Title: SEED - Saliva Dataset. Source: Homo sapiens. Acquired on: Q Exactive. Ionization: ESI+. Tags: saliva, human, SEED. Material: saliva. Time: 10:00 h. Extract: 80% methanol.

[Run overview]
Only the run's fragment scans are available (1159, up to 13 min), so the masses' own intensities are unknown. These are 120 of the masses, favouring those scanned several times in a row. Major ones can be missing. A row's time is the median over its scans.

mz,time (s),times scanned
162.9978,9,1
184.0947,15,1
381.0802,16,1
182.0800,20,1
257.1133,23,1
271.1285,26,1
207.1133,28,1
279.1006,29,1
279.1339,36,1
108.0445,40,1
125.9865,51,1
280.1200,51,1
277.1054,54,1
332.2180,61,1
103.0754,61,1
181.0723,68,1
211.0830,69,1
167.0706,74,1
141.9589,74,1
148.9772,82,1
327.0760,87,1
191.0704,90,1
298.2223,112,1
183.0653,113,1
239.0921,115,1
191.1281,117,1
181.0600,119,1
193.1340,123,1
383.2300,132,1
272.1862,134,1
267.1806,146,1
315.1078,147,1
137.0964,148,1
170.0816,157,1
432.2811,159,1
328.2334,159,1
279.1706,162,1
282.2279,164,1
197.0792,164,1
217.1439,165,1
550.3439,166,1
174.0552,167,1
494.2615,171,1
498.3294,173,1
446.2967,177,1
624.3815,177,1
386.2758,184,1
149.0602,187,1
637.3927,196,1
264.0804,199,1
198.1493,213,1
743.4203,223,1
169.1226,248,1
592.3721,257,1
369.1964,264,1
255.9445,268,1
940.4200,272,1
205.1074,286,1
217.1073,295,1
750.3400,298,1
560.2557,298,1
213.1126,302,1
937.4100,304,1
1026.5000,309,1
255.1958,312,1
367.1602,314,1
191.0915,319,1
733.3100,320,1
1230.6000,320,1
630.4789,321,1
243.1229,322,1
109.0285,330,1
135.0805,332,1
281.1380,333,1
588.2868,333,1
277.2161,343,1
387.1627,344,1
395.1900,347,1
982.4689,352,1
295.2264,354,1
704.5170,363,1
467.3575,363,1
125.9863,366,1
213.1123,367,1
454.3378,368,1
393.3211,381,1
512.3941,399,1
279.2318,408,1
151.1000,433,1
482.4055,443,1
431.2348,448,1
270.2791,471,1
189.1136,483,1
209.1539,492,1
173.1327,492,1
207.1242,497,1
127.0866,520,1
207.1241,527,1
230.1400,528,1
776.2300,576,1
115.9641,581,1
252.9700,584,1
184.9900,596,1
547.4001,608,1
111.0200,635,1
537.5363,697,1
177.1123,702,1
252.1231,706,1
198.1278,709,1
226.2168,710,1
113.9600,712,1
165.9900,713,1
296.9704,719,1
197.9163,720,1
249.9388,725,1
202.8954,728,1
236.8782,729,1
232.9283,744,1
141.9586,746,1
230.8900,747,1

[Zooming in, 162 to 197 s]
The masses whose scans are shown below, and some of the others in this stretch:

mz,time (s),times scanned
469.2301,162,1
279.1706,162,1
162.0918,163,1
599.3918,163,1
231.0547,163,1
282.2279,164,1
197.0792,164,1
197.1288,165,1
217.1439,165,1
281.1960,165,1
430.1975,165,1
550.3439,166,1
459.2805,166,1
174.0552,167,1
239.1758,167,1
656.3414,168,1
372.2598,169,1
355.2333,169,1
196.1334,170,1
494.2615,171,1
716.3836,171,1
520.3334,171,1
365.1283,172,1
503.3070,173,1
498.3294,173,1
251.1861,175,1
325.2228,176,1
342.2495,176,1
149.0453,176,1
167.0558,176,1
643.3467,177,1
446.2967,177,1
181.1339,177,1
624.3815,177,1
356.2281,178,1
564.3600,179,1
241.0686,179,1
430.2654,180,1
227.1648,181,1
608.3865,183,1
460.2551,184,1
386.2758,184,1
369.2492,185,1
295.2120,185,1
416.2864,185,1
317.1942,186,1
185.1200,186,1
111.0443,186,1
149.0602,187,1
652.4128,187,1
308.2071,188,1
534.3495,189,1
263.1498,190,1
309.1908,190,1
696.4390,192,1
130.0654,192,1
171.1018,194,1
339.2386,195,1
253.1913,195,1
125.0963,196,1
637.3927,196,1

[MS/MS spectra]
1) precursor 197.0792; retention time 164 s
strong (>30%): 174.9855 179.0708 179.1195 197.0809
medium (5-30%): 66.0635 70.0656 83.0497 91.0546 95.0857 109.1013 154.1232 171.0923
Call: Low-mass fragments fit 109.1013 C8H13+, 95.0857 C7H11+, 91.0546 C7H7+, 83.0497 C5H7O+. Formula: undetermined. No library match.

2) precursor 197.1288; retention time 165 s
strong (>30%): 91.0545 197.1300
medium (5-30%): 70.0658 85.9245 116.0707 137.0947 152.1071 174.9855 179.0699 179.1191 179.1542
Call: The ion is C10H17N2O2+. Confidence 0.99.

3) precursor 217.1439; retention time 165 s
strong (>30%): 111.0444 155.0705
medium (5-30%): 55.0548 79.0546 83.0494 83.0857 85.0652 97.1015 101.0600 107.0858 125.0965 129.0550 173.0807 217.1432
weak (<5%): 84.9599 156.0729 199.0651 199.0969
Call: Tentatively the lipid MG 8:1 (C11H20O4, [M+H]+). Confidence 0.55.

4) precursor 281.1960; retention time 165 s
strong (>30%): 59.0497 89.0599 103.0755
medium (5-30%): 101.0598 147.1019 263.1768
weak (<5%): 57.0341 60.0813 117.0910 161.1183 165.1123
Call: Ion C13H29O6+, likely [M+H]+ of C13H28O6; structure open. Confidence 0.99. Class: Organooxygen compounds.

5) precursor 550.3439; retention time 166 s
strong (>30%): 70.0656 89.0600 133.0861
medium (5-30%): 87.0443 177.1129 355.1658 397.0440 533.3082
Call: Best ion formula, uncertain: C23H52NO13+. Confidence 0.68.

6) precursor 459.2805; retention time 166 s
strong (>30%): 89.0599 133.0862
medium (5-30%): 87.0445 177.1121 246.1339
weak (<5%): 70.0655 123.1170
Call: decaethylene glycol, OCCOCCOCCOCCOCCOCCOCCOCCOCCOCCO; C20H42O11, [M+H]+. No standard was run. Confidence 0.90. Class: Organooxygen compounds.
Chance of each structure for C20H42O11 [M+H]+:
- decaethylene glycol, OCCOCCOCCOCCOCCOCCOCCOCCOCCOCCO, p=0.90
- none of these, p=0.10

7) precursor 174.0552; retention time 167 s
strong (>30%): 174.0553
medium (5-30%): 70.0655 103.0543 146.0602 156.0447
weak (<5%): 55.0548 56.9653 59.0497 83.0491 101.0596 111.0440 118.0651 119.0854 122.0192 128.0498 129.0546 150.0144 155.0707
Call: The ion is C10H8NO2+. Confidence 0.99.

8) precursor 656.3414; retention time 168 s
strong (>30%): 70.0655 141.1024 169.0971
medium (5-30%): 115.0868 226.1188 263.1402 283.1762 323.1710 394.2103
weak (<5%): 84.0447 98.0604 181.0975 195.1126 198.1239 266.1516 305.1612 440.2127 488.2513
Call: Ion C32H46N7O8+, likely [M+H]+ of C32H45N7O8; structure open. Confidence 0.99.
Chance of each structure for C32H45N7O8 [M+H]+:
- CC(N)C(=O)N1CCCC1C(=O)N1CCCC1C(=O)NC(CCC(N)=O)C(=O)N1CCCC1C(=O)NC(Cc1ccccc1)C(=O)O (in silico), p=0.22
- none of these, p=0.78

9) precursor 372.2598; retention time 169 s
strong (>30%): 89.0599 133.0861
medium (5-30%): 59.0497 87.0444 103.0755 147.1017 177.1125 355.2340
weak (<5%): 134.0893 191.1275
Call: Ion C16H38NO8+, likely [M+NH4]+ of C16H34O8; structure open. Confidence 1.00.
Chance of each structure for C16H34O8 [M+NH4]+:
- COCCOCCOCCOCCOCCOCCOCCOC, p=0.08
- CC(O)COC(C)COCCOCCOCCOCCOCCO (in silico), p=0.06
- OCCCOCCOCCOCCOCCOCCOCCCO, p=0.04
- none of these, p=0.82

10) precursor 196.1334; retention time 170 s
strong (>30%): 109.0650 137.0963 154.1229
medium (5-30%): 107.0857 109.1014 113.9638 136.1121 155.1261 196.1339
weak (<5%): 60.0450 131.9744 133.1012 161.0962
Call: The ion is C11H18NO2+. Confidence 0.99.

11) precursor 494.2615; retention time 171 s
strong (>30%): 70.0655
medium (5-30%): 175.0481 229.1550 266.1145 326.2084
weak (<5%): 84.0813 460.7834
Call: Ion C23H36N5O7+, likely [M+H]+ of C23H35N5O7; structure open. Confidence 0.97. Class: Polypeptides.

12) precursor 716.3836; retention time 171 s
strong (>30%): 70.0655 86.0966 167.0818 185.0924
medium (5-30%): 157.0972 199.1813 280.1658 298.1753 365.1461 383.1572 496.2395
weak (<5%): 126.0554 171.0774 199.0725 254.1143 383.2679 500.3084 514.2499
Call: Ion C31H54N7O12+, likely [M+H]+ of C31H53N7O12; structure open. Confidence 0.98. Class: Polypeptides.

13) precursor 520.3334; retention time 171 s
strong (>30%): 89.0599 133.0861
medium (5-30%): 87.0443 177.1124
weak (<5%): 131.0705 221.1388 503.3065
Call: undecaethylene glycol, C22H46O12, [M+NH4]+, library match (level 2). SMILES OCCOCCOCCOCCOCCOCCOCCOCCOCCOCCOCCO

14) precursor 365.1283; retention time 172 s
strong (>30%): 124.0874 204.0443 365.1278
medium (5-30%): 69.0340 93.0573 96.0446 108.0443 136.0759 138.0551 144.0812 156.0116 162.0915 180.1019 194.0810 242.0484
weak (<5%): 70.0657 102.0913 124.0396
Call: Ion C16H21N4O4S+, likely [M+H]+ of C16H20N4O4S; structure open. Confidence 0.98.

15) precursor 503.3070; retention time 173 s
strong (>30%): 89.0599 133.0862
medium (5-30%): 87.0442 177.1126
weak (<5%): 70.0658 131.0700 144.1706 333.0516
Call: Appears at about the same time as scan 13, and together they fit one molecule, C22H46O12, as [M+NH4]+ there and [M+H]+ here. [M+H]+ of undecaethylene glycol (C22H46O12); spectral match. OCCOCCOCCOCCOCCOCCOCCOCCOCCOCCOCCO

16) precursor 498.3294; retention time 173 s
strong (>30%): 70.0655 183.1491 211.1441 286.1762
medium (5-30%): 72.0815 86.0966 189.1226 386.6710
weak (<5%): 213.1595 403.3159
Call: Ion C24H44N5O6+, likely [M+H]+ of C24H43N5O6; structure open. Confidence 0.99. Class: Polypeptides.
Chance of each structure for C24H43N5O6 [M+H]+:
- CC(C)CC(N)C(=O)NC(C(=O)N1CCCC1C(=O)NC(CC(C)C)C(=O)NCC(=O)O)C(C)C (in silico), p=0.07
- CCC(C)C(N)C(=O)NC(C(=O)N1CCCC1C(=O)NC(CC(C)C)C(=O)NCC(=O)O)C(C)C (in silico), p=0.03
- none of these, p=0.90

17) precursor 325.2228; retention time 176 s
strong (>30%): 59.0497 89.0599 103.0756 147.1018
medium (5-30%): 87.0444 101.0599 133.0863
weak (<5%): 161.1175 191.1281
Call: Ion C15H33O7+, likely [M+H]+ of C15H32O7; structure open. Confidence 0.99.
Chance of each structure for C15H32O7 [M+H]+:
- OCCCOCCCOCCCOCCOCCOCCO (in silico), p=0.06
- CCOCCOCCOCCOCCOCCOCCOC, p=0.05
- COCCOCCCOCCOCCOCCOCCOC (in silico), p=0.03
- none of these, p=0.86

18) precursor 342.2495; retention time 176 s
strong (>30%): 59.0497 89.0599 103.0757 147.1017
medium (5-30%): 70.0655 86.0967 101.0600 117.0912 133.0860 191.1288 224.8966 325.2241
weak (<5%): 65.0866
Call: Comes out with scan 17, and together they fit one molecule, C15H32O7, as [M+H]+ there and [M+NH4]+ here. So this ion is probably C15H36NO7+.

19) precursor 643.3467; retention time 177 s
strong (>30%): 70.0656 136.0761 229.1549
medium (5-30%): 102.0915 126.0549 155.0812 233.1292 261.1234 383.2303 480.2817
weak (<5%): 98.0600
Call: Ion C32H47N6O8+, likely [M+H]+ of C32H46N6O8; structure open. Confidence 1.00.
Chance of each structure for C32H46N6O8 [M+H]+:
- CCC(C)C(NC(=O)C1CCCN1C(=O)CNC(=O)C1CCCN1C(=O)C1CCCN1C(=O)C(N)Cc1ccc(O)cc1)C(=O)O (in silico), p=0.09
- CC(C)CC(NC(=O)C1CCCN1C(=O)CNC(=O)C1CCCN1C(=O)C1CCCN1C(=O)C(N)Cc1ccc(O)cc1)C(=O)O (in silico), p=0.07
- none of these, p=0.84

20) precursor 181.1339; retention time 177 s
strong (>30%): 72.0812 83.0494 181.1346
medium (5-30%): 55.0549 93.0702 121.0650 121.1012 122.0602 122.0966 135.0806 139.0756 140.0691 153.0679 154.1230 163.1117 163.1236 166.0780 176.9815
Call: The ion is C10H17N2O+. Confidence 1.00.

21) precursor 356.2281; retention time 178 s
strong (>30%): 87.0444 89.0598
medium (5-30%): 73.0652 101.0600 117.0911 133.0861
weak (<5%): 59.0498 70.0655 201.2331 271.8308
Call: Ion C15H34NO8+, likely [M+NH4]+ of C15H30O8; structure open. Confidence 0.94.

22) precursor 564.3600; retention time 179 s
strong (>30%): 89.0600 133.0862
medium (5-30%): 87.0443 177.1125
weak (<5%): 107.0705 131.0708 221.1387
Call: [M+NH4]+, C24H50O13, OCCOCCOCCOCCOCCOCCOCCOCCOCCOCCOCCOCCO, dodecaethylene glycol [level 2]. Class: Organic oxygen compounds / Organooxygen compounds.

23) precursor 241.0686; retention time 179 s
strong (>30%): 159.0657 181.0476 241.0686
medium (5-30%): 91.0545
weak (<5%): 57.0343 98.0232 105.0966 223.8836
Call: triacetin, CC(=O)OCC(COC(C)=O)OC(C)=O; C9H14O6, [M+Na]+. No standard was run. Confidence 0.93. Class: Glycerolipids.
Chance of each structure for C9H14O6 [M+Na]+:
- triacetin, CC(=O)OCC(COC(C)=O)OC(C)=O, p=0.93
- none of these, p=0.07

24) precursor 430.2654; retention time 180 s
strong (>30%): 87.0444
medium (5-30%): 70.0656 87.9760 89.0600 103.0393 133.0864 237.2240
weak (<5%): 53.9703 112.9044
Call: Ion C18H40NO10+, likely [M+NH4]+ of C18H36O10; structure open. Confidence 0.97.
Chance of each structure for C18H36O10 [M+NH4]+:
- CC(=O)OCCOCCOCCOCCOCCOCCOCCOCCO (in silico), p=0.19
- OCCOCCOCCOC=COCCOCCOCCOCCOCCO, p=0.04
- none of these, p=0.77

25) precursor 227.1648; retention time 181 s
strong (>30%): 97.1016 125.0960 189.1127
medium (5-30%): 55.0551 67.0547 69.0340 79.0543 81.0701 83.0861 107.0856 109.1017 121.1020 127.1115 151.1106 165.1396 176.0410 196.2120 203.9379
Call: The ion is C13H23O3+. Confidence 1.00.

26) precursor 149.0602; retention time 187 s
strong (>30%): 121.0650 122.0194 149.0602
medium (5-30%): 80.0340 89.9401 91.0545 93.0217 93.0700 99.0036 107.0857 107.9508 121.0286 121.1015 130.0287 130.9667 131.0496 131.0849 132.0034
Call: Precursor loses H2O to 131.0496, CO to 121.0650, C2H4 to 121.0286. The ion is C9H9O2+.

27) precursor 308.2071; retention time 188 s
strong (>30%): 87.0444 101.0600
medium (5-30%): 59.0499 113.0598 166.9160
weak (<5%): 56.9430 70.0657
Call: Best ion formula, uncertain: C14H30NO6+. Confidence 0.52.

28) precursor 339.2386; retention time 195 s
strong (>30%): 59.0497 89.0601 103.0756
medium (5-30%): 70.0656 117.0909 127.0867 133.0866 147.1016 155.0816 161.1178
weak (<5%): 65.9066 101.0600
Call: Ion C16H35O7+, likely [M+H]+ of C16H34O7; structure open. Confidence 0.97. Class: Organooxygen compounds.

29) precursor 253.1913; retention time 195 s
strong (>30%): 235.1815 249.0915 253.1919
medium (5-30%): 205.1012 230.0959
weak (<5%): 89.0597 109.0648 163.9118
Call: Precursor loses H2O to 235.1815. Best ion formula, uncertain: C14H25N2O2+. This scan alone may not settle the call.

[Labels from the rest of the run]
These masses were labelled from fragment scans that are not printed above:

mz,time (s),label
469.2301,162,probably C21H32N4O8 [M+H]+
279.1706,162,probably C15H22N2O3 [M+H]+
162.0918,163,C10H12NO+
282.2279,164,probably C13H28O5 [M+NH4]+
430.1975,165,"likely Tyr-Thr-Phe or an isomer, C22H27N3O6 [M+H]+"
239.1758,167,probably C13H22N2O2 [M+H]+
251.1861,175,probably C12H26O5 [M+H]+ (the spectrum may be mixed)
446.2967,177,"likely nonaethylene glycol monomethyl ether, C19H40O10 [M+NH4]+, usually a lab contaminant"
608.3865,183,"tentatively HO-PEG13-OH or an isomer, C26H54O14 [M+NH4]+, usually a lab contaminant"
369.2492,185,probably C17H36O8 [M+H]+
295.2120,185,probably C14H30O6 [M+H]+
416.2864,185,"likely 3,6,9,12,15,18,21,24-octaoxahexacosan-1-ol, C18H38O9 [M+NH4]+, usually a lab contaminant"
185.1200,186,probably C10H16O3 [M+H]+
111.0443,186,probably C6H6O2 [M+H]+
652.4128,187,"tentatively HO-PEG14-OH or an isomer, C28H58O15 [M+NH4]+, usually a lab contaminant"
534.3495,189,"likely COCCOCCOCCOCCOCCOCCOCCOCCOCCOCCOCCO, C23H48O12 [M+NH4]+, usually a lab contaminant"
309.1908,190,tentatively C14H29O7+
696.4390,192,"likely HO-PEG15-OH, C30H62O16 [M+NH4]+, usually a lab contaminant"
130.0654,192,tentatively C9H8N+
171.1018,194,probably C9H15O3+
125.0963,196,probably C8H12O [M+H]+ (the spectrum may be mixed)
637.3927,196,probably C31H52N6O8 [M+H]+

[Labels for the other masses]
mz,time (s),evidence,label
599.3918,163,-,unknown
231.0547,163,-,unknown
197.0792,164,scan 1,unknown
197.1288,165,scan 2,C10H17N2O2+
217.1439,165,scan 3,"tentatively MG 8:1, C11H20O4 [M+H]+"
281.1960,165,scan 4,probably C13H28O6 [M+H]+
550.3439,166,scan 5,tentatively C23H52NO13+
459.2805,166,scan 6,"decaethylene glycol, C20H42O11 [M+H]+, usually a lab contaminant"
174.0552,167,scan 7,C10H8NO2+
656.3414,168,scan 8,probably C32H45N7O8 [M+H]+
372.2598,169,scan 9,probably C16H34O8 [M+NH4]+
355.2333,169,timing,probably [M+H]+ of the molecule that gives 372.2598 (C16H34O8)
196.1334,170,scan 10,C11H18NO2+
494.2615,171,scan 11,probably C23H35N5O7 [M+H]+
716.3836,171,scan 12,probably C31H53N7O12 [M+H]+
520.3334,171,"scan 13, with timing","probably [M+NH4]+ of the molecule that gives 503.3070 (putatively undecaethylene glycol), usually a lab contaminant"
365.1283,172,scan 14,probably C16H20N4O4S [M+H]+
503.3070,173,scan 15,"putatively undecaethylene glycol, C22H46O12 [M+H]+, usually a lab contaminant"
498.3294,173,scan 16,probably C24H43N5O6 [M+H]+
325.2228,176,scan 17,probably C15H32O7 [M+H]+
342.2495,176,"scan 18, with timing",probably [M+NH4]+ of the molecule that gives 325.2228 (C15H32O7)
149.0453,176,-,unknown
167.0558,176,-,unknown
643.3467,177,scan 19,probably C32H46N6O8 [M+H]+
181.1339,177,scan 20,C10H17N2O+
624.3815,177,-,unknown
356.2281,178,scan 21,probably C15H30O8 [M+NH4]+
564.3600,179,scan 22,"putatively dodecaethylene glycol, C24H50O13 [M+NH4]+, usually a lab contaminant"
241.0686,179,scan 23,"triacetin, C9H14O6 [M+Na]+"
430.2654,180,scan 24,probably C18H36O10 [M+NH4]+
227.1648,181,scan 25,C13H23O3+
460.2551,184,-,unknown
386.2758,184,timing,probably [M+NH4]+ of the molecule that gives 369.2492 (C17H36O8)
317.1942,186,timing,probably [M+Na]+ of the molecule that gives 295.2120 (C14H30O6)
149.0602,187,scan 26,probably C9H9O2+
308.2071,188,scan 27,tentatively C14H30NO6+
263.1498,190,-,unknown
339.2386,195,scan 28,probably C16H34O7 [M+H]+
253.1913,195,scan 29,tentatively C14H25N2O2+

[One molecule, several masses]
- At 169 s, 2 masses probably come from one molecule, C16H34O8: 372.2598 [M+NH4]+ and 355.2333 [M+H]+.
- At 173 s, 2 masses probably come from one molecule, putatively undecaethylene glycol (C22H46O12), usually a lab contaminant: 503.3070 [M+H]+ and 520.3334 [M+NH4]+.
- At 176 s, 2 masses probably come from one molecule, C15H32O7: 325.2228 [M+H]+ and 342.2495 [M+NH4]+.
- At 185 s, 2 masses probably come from one molecule, C17H36O8: 369.2492 [M+H]+ and 386.2758 [M+NH4]+.
- At 185 s, 2 masses probably come from one molecule, C14H30O6: 295.2120 [M+H]+ and 317.1942 [M+Na]+.